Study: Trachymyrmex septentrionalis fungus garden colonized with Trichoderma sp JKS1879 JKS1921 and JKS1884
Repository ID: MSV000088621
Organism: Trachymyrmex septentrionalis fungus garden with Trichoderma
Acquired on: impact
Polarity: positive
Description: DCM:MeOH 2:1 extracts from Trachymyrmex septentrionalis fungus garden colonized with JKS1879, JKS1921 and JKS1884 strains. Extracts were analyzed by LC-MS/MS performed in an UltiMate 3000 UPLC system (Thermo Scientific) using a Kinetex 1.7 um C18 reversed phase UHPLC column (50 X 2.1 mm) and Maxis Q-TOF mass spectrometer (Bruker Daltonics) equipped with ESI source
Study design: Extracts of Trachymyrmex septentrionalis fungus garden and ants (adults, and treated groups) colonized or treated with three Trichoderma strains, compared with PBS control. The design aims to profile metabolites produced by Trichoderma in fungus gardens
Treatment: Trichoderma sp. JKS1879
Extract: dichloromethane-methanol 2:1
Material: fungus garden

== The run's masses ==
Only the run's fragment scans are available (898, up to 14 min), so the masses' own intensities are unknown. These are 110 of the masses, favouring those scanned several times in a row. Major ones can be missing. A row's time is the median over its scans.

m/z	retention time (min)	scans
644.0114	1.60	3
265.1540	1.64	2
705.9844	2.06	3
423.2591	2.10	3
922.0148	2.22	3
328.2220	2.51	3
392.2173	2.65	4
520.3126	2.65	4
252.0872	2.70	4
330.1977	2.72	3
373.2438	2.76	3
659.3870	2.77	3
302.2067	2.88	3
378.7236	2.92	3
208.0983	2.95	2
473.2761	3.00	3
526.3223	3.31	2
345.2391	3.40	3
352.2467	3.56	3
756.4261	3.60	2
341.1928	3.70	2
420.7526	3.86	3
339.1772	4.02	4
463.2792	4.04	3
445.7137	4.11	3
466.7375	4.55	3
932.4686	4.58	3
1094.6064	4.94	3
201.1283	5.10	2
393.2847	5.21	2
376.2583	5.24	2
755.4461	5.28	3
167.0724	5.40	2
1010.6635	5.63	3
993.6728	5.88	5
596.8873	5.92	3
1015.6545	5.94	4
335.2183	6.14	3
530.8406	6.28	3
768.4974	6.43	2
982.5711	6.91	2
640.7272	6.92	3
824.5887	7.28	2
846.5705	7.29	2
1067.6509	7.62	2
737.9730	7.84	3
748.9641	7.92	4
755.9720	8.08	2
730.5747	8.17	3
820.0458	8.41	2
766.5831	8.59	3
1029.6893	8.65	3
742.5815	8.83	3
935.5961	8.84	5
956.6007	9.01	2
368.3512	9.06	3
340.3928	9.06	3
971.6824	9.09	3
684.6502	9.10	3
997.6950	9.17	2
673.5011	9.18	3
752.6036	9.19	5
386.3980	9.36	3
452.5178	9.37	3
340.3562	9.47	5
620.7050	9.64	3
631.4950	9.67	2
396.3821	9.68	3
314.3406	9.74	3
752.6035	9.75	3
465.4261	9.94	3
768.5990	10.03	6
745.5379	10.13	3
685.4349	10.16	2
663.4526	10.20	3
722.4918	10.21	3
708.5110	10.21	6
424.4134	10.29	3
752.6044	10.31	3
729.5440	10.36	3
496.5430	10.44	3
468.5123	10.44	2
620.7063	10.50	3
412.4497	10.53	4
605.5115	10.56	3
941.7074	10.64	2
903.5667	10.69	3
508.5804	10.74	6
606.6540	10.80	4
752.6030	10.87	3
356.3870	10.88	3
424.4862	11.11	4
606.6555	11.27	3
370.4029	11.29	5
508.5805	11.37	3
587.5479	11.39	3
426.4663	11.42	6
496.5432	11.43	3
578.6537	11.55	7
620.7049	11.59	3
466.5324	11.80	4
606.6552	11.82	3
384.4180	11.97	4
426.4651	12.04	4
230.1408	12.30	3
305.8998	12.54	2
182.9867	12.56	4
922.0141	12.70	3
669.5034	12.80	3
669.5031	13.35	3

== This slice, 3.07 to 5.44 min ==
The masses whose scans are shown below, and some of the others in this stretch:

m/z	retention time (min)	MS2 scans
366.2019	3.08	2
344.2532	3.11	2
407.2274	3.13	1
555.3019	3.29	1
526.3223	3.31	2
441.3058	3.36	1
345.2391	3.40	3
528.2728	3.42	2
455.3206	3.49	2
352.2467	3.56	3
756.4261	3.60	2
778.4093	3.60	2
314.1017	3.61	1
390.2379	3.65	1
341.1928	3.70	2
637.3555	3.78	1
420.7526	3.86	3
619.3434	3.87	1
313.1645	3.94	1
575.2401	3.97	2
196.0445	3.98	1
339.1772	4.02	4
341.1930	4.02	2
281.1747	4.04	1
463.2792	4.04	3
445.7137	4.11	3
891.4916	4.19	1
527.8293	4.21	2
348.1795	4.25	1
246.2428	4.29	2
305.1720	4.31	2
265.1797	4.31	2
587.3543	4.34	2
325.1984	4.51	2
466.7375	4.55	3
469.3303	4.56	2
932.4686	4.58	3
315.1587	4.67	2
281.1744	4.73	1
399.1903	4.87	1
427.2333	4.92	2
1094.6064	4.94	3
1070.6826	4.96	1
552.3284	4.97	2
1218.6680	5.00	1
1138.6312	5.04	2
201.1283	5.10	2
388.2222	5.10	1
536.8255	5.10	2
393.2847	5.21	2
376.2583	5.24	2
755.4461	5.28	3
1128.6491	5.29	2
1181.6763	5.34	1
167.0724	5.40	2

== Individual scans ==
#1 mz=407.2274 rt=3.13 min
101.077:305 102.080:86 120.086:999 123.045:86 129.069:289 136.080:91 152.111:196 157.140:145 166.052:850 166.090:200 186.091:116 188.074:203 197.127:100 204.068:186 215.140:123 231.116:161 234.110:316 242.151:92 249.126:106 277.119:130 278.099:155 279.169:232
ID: Composition C20H31N4O5+; not identified further. This ion alone may not settle the call.

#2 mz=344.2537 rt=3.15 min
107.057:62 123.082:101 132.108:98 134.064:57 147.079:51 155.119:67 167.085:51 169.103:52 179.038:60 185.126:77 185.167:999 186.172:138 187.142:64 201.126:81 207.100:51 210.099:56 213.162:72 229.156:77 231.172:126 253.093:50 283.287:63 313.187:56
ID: Best ion formula, uncertain: C17H34N3O4+.
Fragment ions:
  231.172: C11H23N2O3+
  229.156: C11H21N2O3+
  213.162: C11H21N2O2+
  185.167: C10H21N2O+
  169.103: C13H13+
  155.119: C8H15N2O+
  123.082: C8H11O+
Structure candidates for C17H33N3O4 [M+H]+, most likely first:
  Val-Ile-Ile, CCC(C)C(NC(=O)C(NC(=O)C(N)C(C)C)C(C)CC)C(=O)O: 0.05
  Leu-Val-Leu, CC(C)CC(N)C(=O)NC(C(=O)NC(CC(C)C)C(=O)O)C(C)C: 0.04
  Val-Leu-Ile, CCC(C)C(NC(=O)C(CC(C)C)NC(=O)C(N)C(C)C)C(=O)O: 0.04
  Val-Ile-Leu, CCC(C)C(NC(=O)C(N)C(C)C)C(=O)NC(CC(C)C)C(=O)O: 0.03
  Ile-Val-Leu, CCC(C)C(N)C(=O)NC(C(=O)NC(CC(C)C)C(=O)O)C(C)C: 0.03
  something else: 0.81

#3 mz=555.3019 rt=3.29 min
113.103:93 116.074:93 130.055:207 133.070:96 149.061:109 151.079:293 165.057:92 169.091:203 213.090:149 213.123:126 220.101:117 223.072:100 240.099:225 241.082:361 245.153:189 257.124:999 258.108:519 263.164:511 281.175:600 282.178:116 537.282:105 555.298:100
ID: Not annotated.

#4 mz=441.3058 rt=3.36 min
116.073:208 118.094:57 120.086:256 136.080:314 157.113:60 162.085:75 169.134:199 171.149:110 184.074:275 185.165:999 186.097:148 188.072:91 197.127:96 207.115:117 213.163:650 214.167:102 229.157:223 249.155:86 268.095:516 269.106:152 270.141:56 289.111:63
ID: Best ion formula, uncertain: C22H41N4O5+. This spectrum alone may not be enough to confirm it.
Fragment ions:
  249.155: C9H21N4O4+
  229.157: C11H21N2O3+
  213.163: C11H21N2O2+
  207.115: C11H15N2O2+
  197.127: C5H17N4O4+
  188.072: C11H10NO2+
  185.165: C10H21N2O+
  171.149: C9H19N2O+
  169.134: C9H17N2O+

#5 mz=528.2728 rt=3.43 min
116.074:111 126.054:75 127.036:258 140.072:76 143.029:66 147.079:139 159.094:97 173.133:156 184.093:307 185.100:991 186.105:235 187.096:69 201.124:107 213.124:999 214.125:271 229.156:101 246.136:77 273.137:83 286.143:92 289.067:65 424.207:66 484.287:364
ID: Precursor loses CO2 to 484.287. By mass alone: 140.072 C7H10NO2+. Tentative formulas, best first: C25H42N3O7S+, score 0.08.

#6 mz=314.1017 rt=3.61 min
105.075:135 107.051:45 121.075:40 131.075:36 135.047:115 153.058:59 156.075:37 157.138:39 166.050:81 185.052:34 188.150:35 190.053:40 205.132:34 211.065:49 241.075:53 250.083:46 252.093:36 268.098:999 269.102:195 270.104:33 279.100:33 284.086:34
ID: C17H16NO5+; most likely C17H15NO5 as [M+H]+. No structure assigned.
Fragment ions:
  268.098: C16H14NO3+
  166.050: C8H8NO3+
  107.051: C7H7O+

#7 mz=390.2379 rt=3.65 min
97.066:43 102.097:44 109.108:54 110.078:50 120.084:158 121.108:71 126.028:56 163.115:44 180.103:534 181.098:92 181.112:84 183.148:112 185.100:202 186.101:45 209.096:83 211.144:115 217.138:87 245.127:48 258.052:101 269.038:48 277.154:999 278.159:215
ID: Best ion formula, uncertain: C21H32N3O4+.
Fragment ions:
  277.154: C15H21N2O3+
  211.144: C11H19N2O2+
  181.098: C9H13N2O2+
  180.103: C10H14NO2+
  97.066: C6H9O+

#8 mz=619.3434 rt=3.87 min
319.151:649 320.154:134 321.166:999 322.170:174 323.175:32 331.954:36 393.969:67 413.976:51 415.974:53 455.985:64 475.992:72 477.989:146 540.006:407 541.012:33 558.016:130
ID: Best ion formula, uncertain: C32H52NaO10+.
Fragment ions:
  321.166: C25H21+

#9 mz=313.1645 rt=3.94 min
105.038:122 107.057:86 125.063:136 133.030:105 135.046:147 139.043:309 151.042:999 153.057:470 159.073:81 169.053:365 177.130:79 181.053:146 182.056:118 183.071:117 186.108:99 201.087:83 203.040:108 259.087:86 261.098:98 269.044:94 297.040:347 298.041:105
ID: C16H25O6+; most likely C16H24O6 as [M+H]+. No structure assigned. Much of the strong signal is not assigned to this ion.

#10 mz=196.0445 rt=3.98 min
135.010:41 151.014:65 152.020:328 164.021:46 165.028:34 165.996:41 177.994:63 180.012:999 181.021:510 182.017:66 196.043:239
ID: C9H10NO2S+; most likely C9H9NO2S as [M+H]+. No structure assigned.
Fragment ions:
  196.043: C9H10NO2S+ (precursor)
  181.021: C8H7NO2S+•
  180.012: C8H6NO2S+
  165.996: C7H4NO2S+

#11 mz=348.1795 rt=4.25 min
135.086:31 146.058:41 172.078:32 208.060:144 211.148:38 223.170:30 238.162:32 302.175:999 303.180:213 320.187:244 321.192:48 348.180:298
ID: Precursor loses CO to 320.187, CH2O2 to 302.175.

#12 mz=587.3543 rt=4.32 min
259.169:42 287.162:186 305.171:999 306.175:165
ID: Composition C32H52NaO8+; not identified further. This ion alone may not settle the call.

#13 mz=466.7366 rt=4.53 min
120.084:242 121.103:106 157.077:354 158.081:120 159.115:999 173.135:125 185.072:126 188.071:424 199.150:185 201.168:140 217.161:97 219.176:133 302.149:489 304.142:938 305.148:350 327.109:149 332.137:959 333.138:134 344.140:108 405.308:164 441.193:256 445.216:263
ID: By mass alone: 173.135 C13H17+, 157.077 C10H9N2+, 121.103 C9H13+.

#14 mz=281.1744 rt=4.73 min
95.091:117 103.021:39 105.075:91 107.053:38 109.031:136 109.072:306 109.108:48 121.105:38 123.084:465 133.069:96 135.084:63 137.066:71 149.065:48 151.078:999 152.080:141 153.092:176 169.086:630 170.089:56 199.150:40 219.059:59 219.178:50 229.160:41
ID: C16H25O4+; most likely C16H24O4 as [M+H]+. No structure assigned. Much of the strong signal is not assigned to this ion.

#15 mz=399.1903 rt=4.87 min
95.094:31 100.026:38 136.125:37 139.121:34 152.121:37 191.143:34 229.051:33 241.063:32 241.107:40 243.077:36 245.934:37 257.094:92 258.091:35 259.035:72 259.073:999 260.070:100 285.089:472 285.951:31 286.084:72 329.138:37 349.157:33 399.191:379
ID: Best ion formula, uncertain: C22H27N2O5+.
Fragment ions:
  399.191: C22H27N2O5+ (precursor)
  285.089: C15H13N2O4+
  260.070: C14H12O5+•
  259.073: C13H11N2O4+
  259.035: C12H7N2O5+
  257.094: C14H13N2O3+

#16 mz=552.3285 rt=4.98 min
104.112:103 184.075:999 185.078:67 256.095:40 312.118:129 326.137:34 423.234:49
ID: Tentatively the lipid LPC 18:2;O2 (C26H50NO9P, [M+H]+).
Fragment ions:
  423.234: C23H36O5P+
  184.075: C5H15NO4P+

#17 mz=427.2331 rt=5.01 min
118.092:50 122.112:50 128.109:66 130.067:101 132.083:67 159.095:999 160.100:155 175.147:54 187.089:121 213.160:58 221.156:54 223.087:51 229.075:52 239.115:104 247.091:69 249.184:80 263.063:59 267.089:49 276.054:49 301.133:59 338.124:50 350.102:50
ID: By mass alone: 130.067 C9H8N+, 128.109 C7H14NO+.

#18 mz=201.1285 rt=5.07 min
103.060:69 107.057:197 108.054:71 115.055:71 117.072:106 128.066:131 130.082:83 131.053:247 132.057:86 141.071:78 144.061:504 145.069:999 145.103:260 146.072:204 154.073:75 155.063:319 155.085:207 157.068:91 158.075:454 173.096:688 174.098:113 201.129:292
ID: Best ion formula, uncertain: C14H17O+. This spectrum alone may not be enough to confirm it. Much of the strong signal is not assigned to this ion.

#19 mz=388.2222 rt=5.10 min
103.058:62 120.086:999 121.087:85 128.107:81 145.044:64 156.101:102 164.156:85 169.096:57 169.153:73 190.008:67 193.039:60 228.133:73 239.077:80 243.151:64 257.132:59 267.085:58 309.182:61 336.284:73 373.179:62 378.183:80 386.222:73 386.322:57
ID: Best ion formula, uncertain: C21H30N3O4+. Much of the strong signal is not assigned to this ion.

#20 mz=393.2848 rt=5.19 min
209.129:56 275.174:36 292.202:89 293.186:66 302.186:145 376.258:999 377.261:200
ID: Best ion formula, uncertain: C21H37N4O3+. This ion alone may not settle the call.

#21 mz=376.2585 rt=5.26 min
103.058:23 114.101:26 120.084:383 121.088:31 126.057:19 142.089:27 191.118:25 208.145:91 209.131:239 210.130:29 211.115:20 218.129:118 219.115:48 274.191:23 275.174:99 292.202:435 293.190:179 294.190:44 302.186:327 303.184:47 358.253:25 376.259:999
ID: [M+H]+ of C21H33N3O3; best candidate, uncertain: CC(C)(C)C(=O)Nc1cc(NC(=O)C(C)(C)C)cc(NC(=O)C(C)(C)C)c1.
Fragment ions:
  376.259: C21H34N3O3+ (precursor)
  358.253: C21H32N3O2+
  303.184: C18H25NO3+•
  302.186: C17H24N3O2+
  292.202: C16H26N3O2+
  274.191: C16H24N3O+
  219.115: C12H15N2O2+
  218.129: C12H16N3O+
  208.145: C11H18N3O+
  191.118: C11H15N2O+
Structure candidates for C21H33N3O3 [M+H]+, most likely first:
  CC(C)(C)C(=O)Nc1cc(NC(=O)C(C)(C)C)cc(NC(=O)C(C)(C)C)c1: 0.54
  CC(=O)C(C)(C)Nc1cc(NC(C)(C)C(C)=O)cc(NC(C)(C)C(C)=O)c1: 0.03
  something else: 0.43

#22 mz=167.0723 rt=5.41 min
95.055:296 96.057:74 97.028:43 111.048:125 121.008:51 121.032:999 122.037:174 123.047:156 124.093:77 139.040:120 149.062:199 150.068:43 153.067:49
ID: Precursor loses H2O to 149.062, C2H6O to 121.032.

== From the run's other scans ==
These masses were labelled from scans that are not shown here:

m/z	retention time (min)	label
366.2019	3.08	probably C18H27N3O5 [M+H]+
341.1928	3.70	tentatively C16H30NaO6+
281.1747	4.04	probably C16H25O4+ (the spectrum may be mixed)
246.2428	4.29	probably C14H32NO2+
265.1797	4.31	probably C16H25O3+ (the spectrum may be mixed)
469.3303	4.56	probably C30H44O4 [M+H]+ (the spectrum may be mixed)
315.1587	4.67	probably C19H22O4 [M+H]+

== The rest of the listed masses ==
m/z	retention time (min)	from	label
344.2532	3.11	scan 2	tentatively C17H34N3O4+
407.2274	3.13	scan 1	probably C20H31N4O5+
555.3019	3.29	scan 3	unlabelled
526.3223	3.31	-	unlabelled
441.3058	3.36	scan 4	tentatively C22H41N4O5+
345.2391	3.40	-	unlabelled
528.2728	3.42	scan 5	unlabelled
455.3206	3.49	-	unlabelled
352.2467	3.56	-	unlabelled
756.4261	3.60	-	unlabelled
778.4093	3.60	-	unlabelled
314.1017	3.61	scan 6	probably C17H15NO5 [M+H]+
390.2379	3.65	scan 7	tentatively C21H32N3O4+
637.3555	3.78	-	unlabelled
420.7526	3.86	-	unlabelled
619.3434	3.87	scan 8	tentatively C32H52NaO10+
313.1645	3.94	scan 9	probably C16H24O6 [M+H]+ (the spectrum may be mixed)
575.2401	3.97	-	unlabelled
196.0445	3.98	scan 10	probably C9H9NO2S [M+H]+
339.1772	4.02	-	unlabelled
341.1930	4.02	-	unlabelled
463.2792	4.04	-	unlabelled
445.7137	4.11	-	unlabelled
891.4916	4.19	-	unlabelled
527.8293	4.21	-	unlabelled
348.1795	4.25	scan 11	unlabelled
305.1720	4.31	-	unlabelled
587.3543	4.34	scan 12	probably C32H52NaO8+
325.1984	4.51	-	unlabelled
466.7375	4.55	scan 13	unlabelled
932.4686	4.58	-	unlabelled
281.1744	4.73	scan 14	probably C16H24O4 [M+H]+ (the spectrum may be mixed)
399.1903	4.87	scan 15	tentatively C22H27N2O5+
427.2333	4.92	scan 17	unlabelled
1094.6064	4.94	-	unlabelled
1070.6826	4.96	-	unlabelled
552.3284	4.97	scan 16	tentatively LPC 18:2;O2, C26H50NO9P [M+H]+
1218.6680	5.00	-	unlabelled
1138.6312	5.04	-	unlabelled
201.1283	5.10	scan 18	tentatively C14H17O+ (the spectrum may be mixed)
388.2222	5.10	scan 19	tentatively C21H30N3O4+ (the spectrum may be mixed)
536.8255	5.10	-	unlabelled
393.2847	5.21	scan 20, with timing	probably [M+NH4]+ of the molecule that gives 376.2583 (C21H33N3O3), usually a lab contaminant
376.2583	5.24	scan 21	tentatively CC(C)(C)C(=O)Nc1cc(NC(=O)C(C)(C)C)cc(NC(=O)C(C)(C)C)c1, C21H33N3O3 [M+H]+, usually a lab contaminant
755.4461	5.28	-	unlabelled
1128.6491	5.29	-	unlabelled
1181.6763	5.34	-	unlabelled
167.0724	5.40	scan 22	unlabelled

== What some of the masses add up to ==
- At 5.24 min, 2 masses probably come from one molecule, tentatively CC(C)(C)C(=O)Nc1cc(NC(=O)C(C)(C)C)cc(NC(=O)C(C)(C)C)c1 (C21H33N3O3), usually a lab contaminant: 376.2583 [M+H]+ and 393.2847 [M+NH4]+.